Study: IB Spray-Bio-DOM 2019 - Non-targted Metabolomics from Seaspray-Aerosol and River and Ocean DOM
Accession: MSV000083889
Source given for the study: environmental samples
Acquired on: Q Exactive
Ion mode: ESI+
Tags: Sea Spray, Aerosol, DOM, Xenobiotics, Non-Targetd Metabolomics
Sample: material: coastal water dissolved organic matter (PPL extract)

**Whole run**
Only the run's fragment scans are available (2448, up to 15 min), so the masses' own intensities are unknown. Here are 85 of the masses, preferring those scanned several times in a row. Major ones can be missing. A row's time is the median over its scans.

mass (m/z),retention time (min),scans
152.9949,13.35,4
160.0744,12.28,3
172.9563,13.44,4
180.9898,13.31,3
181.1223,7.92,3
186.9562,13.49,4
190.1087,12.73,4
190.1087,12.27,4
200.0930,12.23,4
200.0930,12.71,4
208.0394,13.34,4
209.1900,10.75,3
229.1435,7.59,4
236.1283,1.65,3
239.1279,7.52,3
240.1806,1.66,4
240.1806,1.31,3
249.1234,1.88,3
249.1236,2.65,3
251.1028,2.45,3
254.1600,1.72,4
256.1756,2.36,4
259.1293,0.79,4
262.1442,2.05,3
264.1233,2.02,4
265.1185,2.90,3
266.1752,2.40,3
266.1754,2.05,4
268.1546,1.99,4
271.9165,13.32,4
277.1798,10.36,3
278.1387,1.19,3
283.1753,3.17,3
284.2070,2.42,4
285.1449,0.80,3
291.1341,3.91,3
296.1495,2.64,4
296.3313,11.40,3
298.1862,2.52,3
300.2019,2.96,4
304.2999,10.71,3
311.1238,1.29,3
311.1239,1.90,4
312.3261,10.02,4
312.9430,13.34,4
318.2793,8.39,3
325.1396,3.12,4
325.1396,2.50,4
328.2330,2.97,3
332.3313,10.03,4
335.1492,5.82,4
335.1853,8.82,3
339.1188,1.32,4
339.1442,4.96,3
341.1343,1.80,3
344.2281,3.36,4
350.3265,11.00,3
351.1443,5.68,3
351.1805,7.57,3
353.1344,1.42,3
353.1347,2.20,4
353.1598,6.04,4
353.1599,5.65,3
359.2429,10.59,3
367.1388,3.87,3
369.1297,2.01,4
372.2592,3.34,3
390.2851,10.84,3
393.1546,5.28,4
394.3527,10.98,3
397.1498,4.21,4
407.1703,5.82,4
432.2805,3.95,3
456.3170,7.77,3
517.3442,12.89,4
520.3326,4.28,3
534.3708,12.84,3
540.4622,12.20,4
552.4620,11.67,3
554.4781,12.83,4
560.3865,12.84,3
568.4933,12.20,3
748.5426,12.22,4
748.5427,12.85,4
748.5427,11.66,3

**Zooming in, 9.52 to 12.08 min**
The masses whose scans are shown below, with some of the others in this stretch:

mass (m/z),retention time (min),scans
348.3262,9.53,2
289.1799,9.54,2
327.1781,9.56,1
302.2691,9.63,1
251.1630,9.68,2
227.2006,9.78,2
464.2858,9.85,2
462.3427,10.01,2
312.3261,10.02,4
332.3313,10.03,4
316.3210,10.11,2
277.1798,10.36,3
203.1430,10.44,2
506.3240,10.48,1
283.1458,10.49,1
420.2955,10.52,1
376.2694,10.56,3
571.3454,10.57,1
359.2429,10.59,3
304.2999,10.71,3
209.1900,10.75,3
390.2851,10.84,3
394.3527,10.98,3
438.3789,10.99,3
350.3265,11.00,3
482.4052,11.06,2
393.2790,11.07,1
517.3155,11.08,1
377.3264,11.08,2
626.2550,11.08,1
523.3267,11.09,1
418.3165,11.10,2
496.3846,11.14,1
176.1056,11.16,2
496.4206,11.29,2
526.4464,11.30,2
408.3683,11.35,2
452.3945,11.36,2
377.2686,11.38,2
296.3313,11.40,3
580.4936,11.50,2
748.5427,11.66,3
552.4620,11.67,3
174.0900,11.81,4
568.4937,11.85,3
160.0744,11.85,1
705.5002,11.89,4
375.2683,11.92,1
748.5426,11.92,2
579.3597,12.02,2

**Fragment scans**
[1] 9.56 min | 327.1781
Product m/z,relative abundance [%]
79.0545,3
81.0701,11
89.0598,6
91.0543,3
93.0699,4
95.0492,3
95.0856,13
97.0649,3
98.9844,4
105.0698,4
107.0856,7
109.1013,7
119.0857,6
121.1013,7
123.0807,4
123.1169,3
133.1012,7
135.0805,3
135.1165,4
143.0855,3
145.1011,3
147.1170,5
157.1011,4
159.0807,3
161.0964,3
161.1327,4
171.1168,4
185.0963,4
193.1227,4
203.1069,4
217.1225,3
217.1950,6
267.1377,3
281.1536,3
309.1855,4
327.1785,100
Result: Likely formula C15H28O6 ([M+Na]+, ion C15H28NaO6+). This ion alone may not settle the call.
Assigned peaks: 79.0545 C6H7+ | 81.0701 C6H9+ | 89.0598 C4H9O2+ | 91.0543 C7H7+ | 93.0699 C7H9+ | 95.0492 C6H7O+ | 95.0856 C7H11+ | 97.0649 C6H9O+ | 105.0698 C8H9+ | 107.0856 C8H11+ | 109.1013 C8H13+ | 119.0857 C9H11+ | 121.1013 C9H13+ | 123.0807 C8H11O+ | 123.1169 C9H15+ | 133.1012 C10H13+ | 135.0805 C9H11O+ | 135.1165 C10H15+ | 143.0855 C11H11+ | 145.1011 C11H13+ | 147.1170 C11H15+ | 157.1011 C12H13+ | 159.0807 C11H11O+ | 161.0964 C11H13O+ | 161.1327 C12H17+ | 171.1168 C13H15+ | 185.0963 C13H13O+ | 193.1227 C12H17O2+ | 203.1069 C13H15O2+ | 217.1225 C14H17O2+ | 327.1785 C15H28NaO6+ (precursor)

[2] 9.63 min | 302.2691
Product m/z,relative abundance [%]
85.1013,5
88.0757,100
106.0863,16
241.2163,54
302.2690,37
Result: Likely formula C17H35NO3 ([M+H]+, ion C17H36NO3+).
Candidates for C17H35NO3 [M+H]+, with the chance of each: N,N-bis(2-hydroxyethyl)tridecanamide, CCCCCCCCCCCCC(=O)N(CCO)CCO: 0.16 | not listed: 0.84
Assigned peaks: 85.1013 C6H13+ | 88.0757 C4H10NO+ | 106.0863 C4H12NO2+ (C13H24O lost) | 241.2163 C15H29O2+ (C2H7NO lost) | 302.2690 C17H36NO3+ (precursor)

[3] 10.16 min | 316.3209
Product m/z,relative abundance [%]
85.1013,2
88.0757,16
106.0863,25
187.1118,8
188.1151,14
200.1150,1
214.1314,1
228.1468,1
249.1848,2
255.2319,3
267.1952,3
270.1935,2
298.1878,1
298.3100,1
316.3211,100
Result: Ion formula C19H42NO2+; adduct and structure open.
Assigned peaks: 85.1013 C6H13+ | 298.3100 C19H40NO+ (H2O lost) | 316.3211 C19H42NO2+ (precursor)

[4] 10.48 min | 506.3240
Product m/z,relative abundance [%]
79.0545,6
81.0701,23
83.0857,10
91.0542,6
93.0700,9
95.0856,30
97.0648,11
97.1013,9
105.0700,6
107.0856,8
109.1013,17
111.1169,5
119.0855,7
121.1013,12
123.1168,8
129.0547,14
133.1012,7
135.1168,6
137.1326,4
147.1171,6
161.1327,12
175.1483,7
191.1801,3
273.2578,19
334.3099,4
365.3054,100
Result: [M+H]+ of LPE 20:2, C25H48NO7P (rule-based lipid annotation).
Assigned peaks: 79.0545 C6H7+ | 81.0701 C6H9+ | 83.0857 C6H11+ | 91.0542 C7H7+ | 93.0700 C7H9+ | 95.0856 C7H11+ | 97.0648 C6H9O+ | 97.1013 C7H13+ | 105.0700 C8H9+ | 107.0856 C8H11+ | 109.1013 C8H13+ | 111.1169 C8H15+ | 119.0855 C9H11+ | 121.1013 C9H13+ | 123.1168 C9H15+ | 129.0547 C6H9O3+ | 133.1012 C10H13+ | 135.1168 C10H15+ | 147.1171 C11H15+ | 161.1327 C12H17+ | 175.1483 C13H19+ | 273.2578 C20H33+ | 334.3099 C22H40NO+ (C3H9O6P lost) | 365.3054 C23H41O3+ (C2H8NO4P lost)

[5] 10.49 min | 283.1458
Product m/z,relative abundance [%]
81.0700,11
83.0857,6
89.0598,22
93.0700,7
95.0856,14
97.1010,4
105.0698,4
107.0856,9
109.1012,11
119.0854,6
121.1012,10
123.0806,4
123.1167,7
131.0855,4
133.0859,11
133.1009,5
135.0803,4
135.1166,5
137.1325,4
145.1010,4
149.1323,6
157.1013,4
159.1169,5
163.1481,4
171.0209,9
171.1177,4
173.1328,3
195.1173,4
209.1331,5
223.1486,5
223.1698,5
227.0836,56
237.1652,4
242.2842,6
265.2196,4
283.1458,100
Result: Tentative composition C20H20Na+. This ion alone may not settle the call.
Assigned peaks: 81.0700 C6H9+ | 83.0857 C6H11+ | 93.0700 C7H9+ (C13H11Na lost) | 95.0856 C7H11+ (C13H9Na lost) | 97.1010 C7H13+ (C13H7Na lost) | 105.0698 C8H9+ (C12H11Na lost) | 107.0856 C8H11+ (C12H9Na lost) | 109.1012 C8H13+ (C12H7Na lost) | 119.0854 C9H11+ (C11H9Na lost) | 121.1012 C9H13+ (C11H7Na lost) | 123.1167 C9H15+ (C11H5Na lost) | 131.0855 C10H11+ (C10H9Na lost) | 133.1009 C10H13+ (C10H7Na lost) | 135.1166 C10H15+ (C10H5Na lost) | 145.1010 C11H13+ (C9H7Na lost) | 157.1013 C12H13+ (C8H7Na lost) | 159.1169 C12H15+ (C8H5Na lost) | 171.1177 C13H15+ (C7H5Na lost) | 173.1328 C13H17+ (C7H3Na lost) | 195.1173 C15H15+ (C5H5Na lost) | 209.1331 C16H17+ (C4H3Na lost) | 223.1486 C17H19+ (C3HNa lost) | 283.1458 C20H20Na+ (precursor)

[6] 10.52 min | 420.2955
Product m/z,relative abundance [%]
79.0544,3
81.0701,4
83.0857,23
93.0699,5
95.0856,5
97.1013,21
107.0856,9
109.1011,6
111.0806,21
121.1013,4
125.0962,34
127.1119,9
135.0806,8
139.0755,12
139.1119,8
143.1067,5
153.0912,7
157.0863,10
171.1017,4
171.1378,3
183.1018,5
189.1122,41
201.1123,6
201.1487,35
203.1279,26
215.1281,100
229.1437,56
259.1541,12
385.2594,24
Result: Tentative composition C21H42NO7+.
Assigned peaks: 81.0701 C6H9+ | 83.0857 C6H11+ | 93.0699 C7H9+ | 95.0856 C7H11+ | 97.1013 C7H13+ | 107.0856 C8H11+ | 109.1011 C8H13+ | 111.0806 C7H11O+ | 125.0962 C8H13O+ | 127.1119 C8H15O+ | 135.0806 C9H11O+ | 139.0755 C8H11O2+ | 139.1119 C9H15O+ | 143.1067 C8H15O2+ | 153.0912 C9H13O2+ | 157.0863 C8H13O3+ | 183.1018 C10H15O3+ | 189.1122 C9H17O4+ | 201.1123 C10H17O4+ | 201.1487 C11H21O3+ | 203.1279 C10H19O4+ | 215.1281 C11H19O4+ | 229.1437 C12H21O4+ (C9H21NO3 lost) | 259.1541 C13H23O5+ (C8H19NO2 lost) | 385.2594 C21H37O6+ (H2O + NH3 lost)

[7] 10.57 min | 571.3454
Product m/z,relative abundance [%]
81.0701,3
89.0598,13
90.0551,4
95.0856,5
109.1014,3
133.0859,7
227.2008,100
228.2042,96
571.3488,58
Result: Likely formula C28H52O10 ([M+Na]+, ion C28H52NaO10+). This ion alone may not settle the call.
Assigned peaks: 89.0598 C4H9O2+ | 95.0856 C7H11+ | 133.0859 C6H13O3+ | 227.2008 C14H27O2+ | 571.3488 C28H52NaO10+ (precursor)

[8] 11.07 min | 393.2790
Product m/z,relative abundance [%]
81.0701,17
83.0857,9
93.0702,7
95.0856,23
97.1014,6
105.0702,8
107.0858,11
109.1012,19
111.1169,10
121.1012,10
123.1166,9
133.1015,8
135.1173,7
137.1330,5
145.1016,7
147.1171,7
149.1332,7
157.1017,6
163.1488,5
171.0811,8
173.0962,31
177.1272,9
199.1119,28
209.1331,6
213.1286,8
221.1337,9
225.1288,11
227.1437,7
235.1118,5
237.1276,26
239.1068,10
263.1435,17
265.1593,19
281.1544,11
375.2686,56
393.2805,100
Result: Ion formula C27H37O2+; adduct and structure open.
Assigned peaks: 81.0701 C6H9+ | 83.0857 C6H11+ | 93.0702 C7H9+ | 95.0856 C7H11+ | 97.1014 C7H13+ | 105.0702 C8H9+ | 107.0858 C8H11+ | 109.1012 C8H13+ | 111.1169 C8H15+ | 121.1012 C9H13+ | 123.1166 C9H15+ | 133.1015 C10H13+ | 135.1173 C10H15+ | 137.1330 C10H17+ | 145.1016 C11H13+ | 147.1171 C11H15+ | 149.1332 C11H17+ | 157.1017 C12H13+ | 163.1488 C12H19+ | 171.0811 C12H11O+ | 173.0962 C12H13O+ | 177.1272 C12H17O+ | 199.1119 C14H15O+ (C13H22O lost) | 209.1331 C16H17+ (C11H20O2 lost) | 227.1437 C16H19O+ (C11H18O lost) | 235.1118 C17H15O+ (C10H22O lost) | 237.1276 C17H17O+ (C10H20O lost) | 239.1068 C16H15O2+ (C11H22 lost) | 263.1435 C19H19O+ (C8H18O lost) | 265.1593 C19H21O+ (C8H16O lost) | 281.1544 C19H21O2+ (C8H16 lost) | 375.2686 C27H35O+ (H2O lost) | 393.2805 C27H37O2+ (precursor)

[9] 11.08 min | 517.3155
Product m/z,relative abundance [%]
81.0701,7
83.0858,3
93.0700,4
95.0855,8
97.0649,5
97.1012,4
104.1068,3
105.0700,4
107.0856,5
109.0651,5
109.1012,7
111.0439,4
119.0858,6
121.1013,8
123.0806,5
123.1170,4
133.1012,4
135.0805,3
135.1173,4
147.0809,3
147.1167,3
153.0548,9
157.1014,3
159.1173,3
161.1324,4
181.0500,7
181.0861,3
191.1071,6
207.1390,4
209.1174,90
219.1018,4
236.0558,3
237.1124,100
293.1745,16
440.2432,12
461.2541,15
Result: Likely formula C30H44O7 ([M+H]+, ion C30H45O7+).
Assigned peaks: 81.0701 C6H9+ | 93.0700 C7H9+ | 95.0855 C7H11+ | 97.0649 C6H9O+ | 97.1012 C7H13+ | 107.0856 C8H11+ | 109.0651 C7H9O+ | 109.1012 C8H13+ | 111.0439 C6H7O2+ | 119.0858 C9H11+ | 121.1013 C9H13+ | 123.0806 C8H11O+ | 133.1012 C10H13+ | 153.0548 C8H9O3+ | 181.0500 C9H9O4+ | 191.1071 C12H15O2+ | 209.1174 C12H17O3+ | 219.1018 C13H15O3+ | 237.1124 C13H17O4+ | 293.1745 C17H25O4+ | 461.2541 C26H37O7+ (C4H8 lost)

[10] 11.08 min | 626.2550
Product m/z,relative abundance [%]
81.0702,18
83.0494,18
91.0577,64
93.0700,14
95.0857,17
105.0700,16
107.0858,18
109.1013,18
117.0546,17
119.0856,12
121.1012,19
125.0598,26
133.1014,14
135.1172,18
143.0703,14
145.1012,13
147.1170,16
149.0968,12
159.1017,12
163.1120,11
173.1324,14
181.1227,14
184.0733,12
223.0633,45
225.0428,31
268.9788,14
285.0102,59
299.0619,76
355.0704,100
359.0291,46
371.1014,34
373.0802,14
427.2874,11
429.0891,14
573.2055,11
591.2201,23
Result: Reads as siloxane background ion.

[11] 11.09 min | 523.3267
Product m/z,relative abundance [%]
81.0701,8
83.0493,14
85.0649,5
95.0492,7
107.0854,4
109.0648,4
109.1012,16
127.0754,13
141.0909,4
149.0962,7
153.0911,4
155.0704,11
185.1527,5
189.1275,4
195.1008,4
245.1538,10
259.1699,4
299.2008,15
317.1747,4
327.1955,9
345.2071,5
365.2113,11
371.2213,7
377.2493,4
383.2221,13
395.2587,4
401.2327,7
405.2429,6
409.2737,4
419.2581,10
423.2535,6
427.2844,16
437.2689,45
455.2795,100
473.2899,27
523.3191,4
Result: Likely formula C29H46O8 ([M+H]+, ion C29H47O8+).
Assigned peaks: 81.0701 C6H9+ | 83.0493 C5H7O+ | 85.0649 C5H9O+ | 95.0492 C6H7O+ | 109.0648 C7H9O+ | 109.1012 C8H13+ | 127.0754 C7H11O2+ | 149.0962 C10H13O+ | 155.0704 C8H11O3+ | 189.1275 C13H17O+ | 245.1538 C16H21O2+ | 259.1699 C17H23O2+ | 299.2008 C20H27O2+ | 317.1747 C19H25O4+ | 345.2071 C21H29O4+ (C8H18O4 lost) | 405.2429 C27H33O3+ | 419.2581 C28H35O3+ | 423.2535 C27H35O4+ | 427.2844 C27H39O4+ | 437.2689 C28H37O4+ | 455.2795 C28H39O5+ | 473.2899 C28H41O6+

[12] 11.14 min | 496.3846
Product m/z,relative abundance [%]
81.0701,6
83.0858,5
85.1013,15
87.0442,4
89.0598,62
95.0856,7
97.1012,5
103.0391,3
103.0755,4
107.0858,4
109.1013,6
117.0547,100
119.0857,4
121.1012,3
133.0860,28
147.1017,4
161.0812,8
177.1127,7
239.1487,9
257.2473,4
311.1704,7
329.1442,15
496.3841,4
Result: [M+NH4]+ of C25H50O8; probably CCCCCCCCCCCCOCCOCCOCCOCCOCCOCC(=O)OC or a near isomer. Likely class: Carboxylic acids and derivatives.
Assigned peaks: 81.0701 C6H9+ | 83.0858 C6H11+ | 85.1013 C6H13+ | 87.0442 C4H7O2+ | 89.0598 C4H9O2+ | 95.0856 C7H11+ | 97.1012 C7H13+ | 107.0858 C8H11+ | 109.1013 C8H13+ | 117.0547 C5H9O3+ | 133.0860 C6H13O3+ | 161.0812 C7H13O4+ | 177.1127 C8H17O4+ | 239.1487 C10H23O6+ | 257.2473 C16H33O2+ | 311.1704 C13H27O8+ (C12H27N lost) | 496.3841 C25H54NO8+ (precursor)

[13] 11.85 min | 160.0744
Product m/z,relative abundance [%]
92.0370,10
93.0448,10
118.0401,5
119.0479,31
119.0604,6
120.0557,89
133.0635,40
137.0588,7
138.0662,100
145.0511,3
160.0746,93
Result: Neutral losses: HCN to 133.0635. By mass alone: 120.0557 C6H6N3+, 119.0604 C7H7N2+, 118.0401 C6H4N3+, 93.0448 C5H5N2+.

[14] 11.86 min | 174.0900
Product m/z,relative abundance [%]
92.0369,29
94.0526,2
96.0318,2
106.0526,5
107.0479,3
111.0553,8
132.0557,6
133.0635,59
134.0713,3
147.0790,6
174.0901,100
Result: By mass alone: 134.0713 C7H8N3+, 132.0557 C7H6N3+.

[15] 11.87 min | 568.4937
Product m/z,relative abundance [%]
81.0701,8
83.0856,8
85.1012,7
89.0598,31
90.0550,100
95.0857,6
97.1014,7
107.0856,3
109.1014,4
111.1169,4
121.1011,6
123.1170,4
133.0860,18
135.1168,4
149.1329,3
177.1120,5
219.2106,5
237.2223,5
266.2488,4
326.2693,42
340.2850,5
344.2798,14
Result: Likely formula C34H65NO5 ([M+H]+, ion C34H66NO5+). Likely class: Carboxylic acids and derivatives.
Candidates for C34H65NO5 [M+H]+, with the chance of each: COC(=O)CNC(=O)CC(CCCCCCCCCCC(C)C)OC(=O)CCCCCCCCCCCC(C)C (in silico): 0.08 | CCCCCCCCCCCCCC(CC(=O)NCC(=O)OC)OC(=O)CCCCCCCCCCCC(C)C (in silico): 0.07 | not listed: 0.85
Assigned peaks: 81.0701 C6H9+ | 83.0856 C6H11+ | 85.1012 C6H13+ | 90.0550 C3H8NO2+ | 95.0857 C7H11+ | 97.1014 C7H13+ | 121.1011 C9H13+ | 123.1170 C9H15+ | 135.1168 C10H15+ | 219.2106 C16H27+ | 237.2223 C16H29O+ | 266.2488 C17H32NO+ | 326.2693 C19H36NO3+ | 340.2850 C20H38NO3+ | 344.2798 C19H38NO4+

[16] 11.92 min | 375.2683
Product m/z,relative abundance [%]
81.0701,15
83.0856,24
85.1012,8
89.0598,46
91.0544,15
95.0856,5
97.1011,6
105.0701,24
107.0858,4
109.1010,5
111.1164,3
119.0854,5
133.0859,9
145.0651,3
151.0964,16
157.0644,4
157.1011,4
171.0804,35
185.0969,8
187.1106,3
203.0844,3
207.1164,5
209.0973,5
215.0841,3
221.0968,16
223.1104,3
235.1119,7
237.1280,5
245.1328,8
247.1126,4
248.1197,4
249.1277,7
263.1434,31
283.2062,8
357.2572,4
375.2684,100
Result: By mass alone: 157.1011 C12H13+, 157.0644 C11H9O+, 151.0964 C6H15O4+, 133.0859 C6H13O3+, 119.0854 C9H11+, 111.1164 C8H15+, 109.1010 C8H13+, 107.0858 C8H11+, 105.0701 C8H9+, 97.1011 C7H13+, 95.0856 C7H11+, 91.0544 C7H7+, 89.0598 C4H9O2+, 85.1012 C6H13+, 83.0856 C6H11+, 81.0701 C6H9+. Commonly read as 133.0859 (polyethylene glycol unit), 91.0544 (benzyl or tropylium), 89.0598 (polyethylene glycol unit), though other structures fit.

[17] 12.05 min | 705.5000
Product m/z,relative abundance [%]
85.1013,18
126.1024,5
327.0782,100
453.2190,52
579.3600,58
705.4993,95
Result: Tentative composition C45H70O4P+.
Candidates for C45H69O4P [M+H]+, with the chance of each: tris(2-nonylphenyl) phosphate, CCCCCCCCCc1ccccc1OP(=O)(Oc1ccccc1CCCCCCCCC)Oc1ccccc1CCCCCCCCC: 0.09 | tris[2-(7-methyloctyl)phenyl] phosphate, CC(C)CCCCCCc1ccccc1OP(=O)(Oc1ccccc1CCCCCCC(C)C)Oc1ccccc1CCCCCCC(C)C: 0.07 | tris(4-nonylphenyl) phosphate, CCCCCCCCCc1ccc(OP(=O)(Oc2ccc(CCCCCCCCC)cc2)Oc2ccc(CCCCCCCCC)cc2)cc1: 0.07 | CCCCCCC(C)(C)c1ccc(OP(=O)(Oc2ccc(C(C)(C)CCCCCC)cc2)Oc2ccc(C(C)(C)CCCCCC)cc2)cc1 (in silico): 0.04 | not listed: 0.73
Assigned peaks: 85.1013 C6H13+ | 327.0782 C18H16O4P+ | 453.2190 C27H34O4P+ | 579.3600 C36H52O4P+ (C9H18 lost) | 705.4993 C45H70O4P+ (precursor)

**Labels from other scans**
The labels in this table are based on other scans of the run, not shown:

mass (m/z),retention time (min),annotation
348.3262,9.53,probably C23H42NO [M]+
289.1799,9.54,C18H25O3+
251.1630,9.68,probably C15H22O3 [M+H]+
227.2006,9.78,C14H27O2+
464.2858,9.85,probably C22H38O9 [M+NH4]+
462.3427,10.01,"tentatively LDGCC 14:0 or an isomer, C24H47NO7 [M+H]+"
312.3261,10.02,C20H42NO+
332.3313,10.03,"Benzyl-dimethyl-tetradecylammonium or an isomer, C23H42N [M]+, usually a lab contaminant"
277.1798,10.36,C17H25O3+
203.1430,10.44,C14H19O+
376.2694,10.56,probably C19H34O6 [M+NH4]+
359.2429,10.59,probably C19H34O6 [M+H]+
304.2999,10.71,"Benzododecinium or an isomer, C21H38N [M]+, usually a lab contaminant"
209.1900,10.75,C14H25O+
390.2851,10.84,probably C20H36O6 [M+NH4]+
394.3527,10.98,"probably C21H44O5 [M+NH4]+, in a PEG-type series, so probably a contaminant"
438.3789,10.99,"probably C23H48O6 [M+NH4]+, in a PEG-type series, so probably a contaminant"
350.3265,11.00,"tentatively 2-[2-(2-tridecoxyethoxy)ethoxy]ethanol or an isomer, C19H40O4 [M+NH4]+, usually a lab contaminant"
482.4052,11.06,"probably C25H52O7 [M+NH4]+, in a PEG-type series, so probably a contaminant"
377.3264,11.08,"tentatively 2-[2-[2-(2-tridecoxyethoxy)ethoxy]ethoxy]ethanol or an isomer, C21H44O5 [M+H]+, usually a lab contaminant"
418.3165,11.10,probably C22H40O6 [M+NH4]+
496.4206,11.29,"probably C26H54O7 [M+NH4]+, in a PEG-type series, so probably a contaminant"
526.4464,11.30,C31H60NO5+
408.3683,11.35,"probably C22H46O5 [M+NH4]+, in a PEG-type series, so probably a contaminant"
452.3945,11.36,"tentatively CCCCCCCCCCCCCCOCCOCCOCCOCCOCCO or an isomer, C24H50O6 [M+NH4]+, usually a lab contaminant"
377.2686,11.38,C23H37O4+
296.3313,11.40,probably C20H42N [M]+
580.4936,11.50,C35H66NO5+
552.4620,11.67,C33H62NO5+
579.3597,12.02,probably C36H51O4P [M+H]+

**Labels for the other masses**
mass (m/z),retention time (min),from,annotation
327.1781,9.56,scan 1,probably C15H28O6 [M+Na]+
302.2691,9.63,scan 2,probably C17H35NO3 [M+H]+
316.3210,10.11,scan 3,C19H42NO2+
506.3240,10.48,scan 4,"LPE 20:2, C25H48NO7P [M+H]+"
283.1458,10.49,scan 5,tentatively C20H20Na+
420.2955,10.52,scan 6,tentatively C21H42NO7+
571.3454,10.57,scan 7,probably C28H52O10 [M+Na]+
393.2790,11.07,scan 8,C27H37O2+
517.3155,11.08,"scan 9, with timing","probably C30H44O7 [M+H]+, though it may just be [M+K]+ of the molecule that gives 496.3846 (likely CCCCCCCCCCCCOCCOCCOCCOCCOCCOCC(=O)OC or an isomer), usually a lab contaminant"
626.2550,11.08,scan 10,probably a siloxane background ion
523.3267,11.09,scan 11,probably C29H46O8 [M+H]+
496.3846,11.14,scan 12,"likely CCCCCCCCCCCCOCCOCCOCCOCCOCCOCC(=O)OC or an isomer, C25H50O8 [M+NH4]+, usually a lab contaminant"
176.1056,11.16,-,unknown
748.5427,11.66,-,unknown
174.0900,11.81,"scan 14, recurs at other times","unknown (perhaps background, or a peak's tail)"
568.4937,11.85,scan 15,probably C34H65NO5 [M+H]+
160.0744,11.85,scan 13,unknown
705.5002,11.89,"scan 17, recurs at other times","tentatively C45H70O4P+ (perhaps background, or a peak's tail)"
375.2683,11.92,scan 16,unknown
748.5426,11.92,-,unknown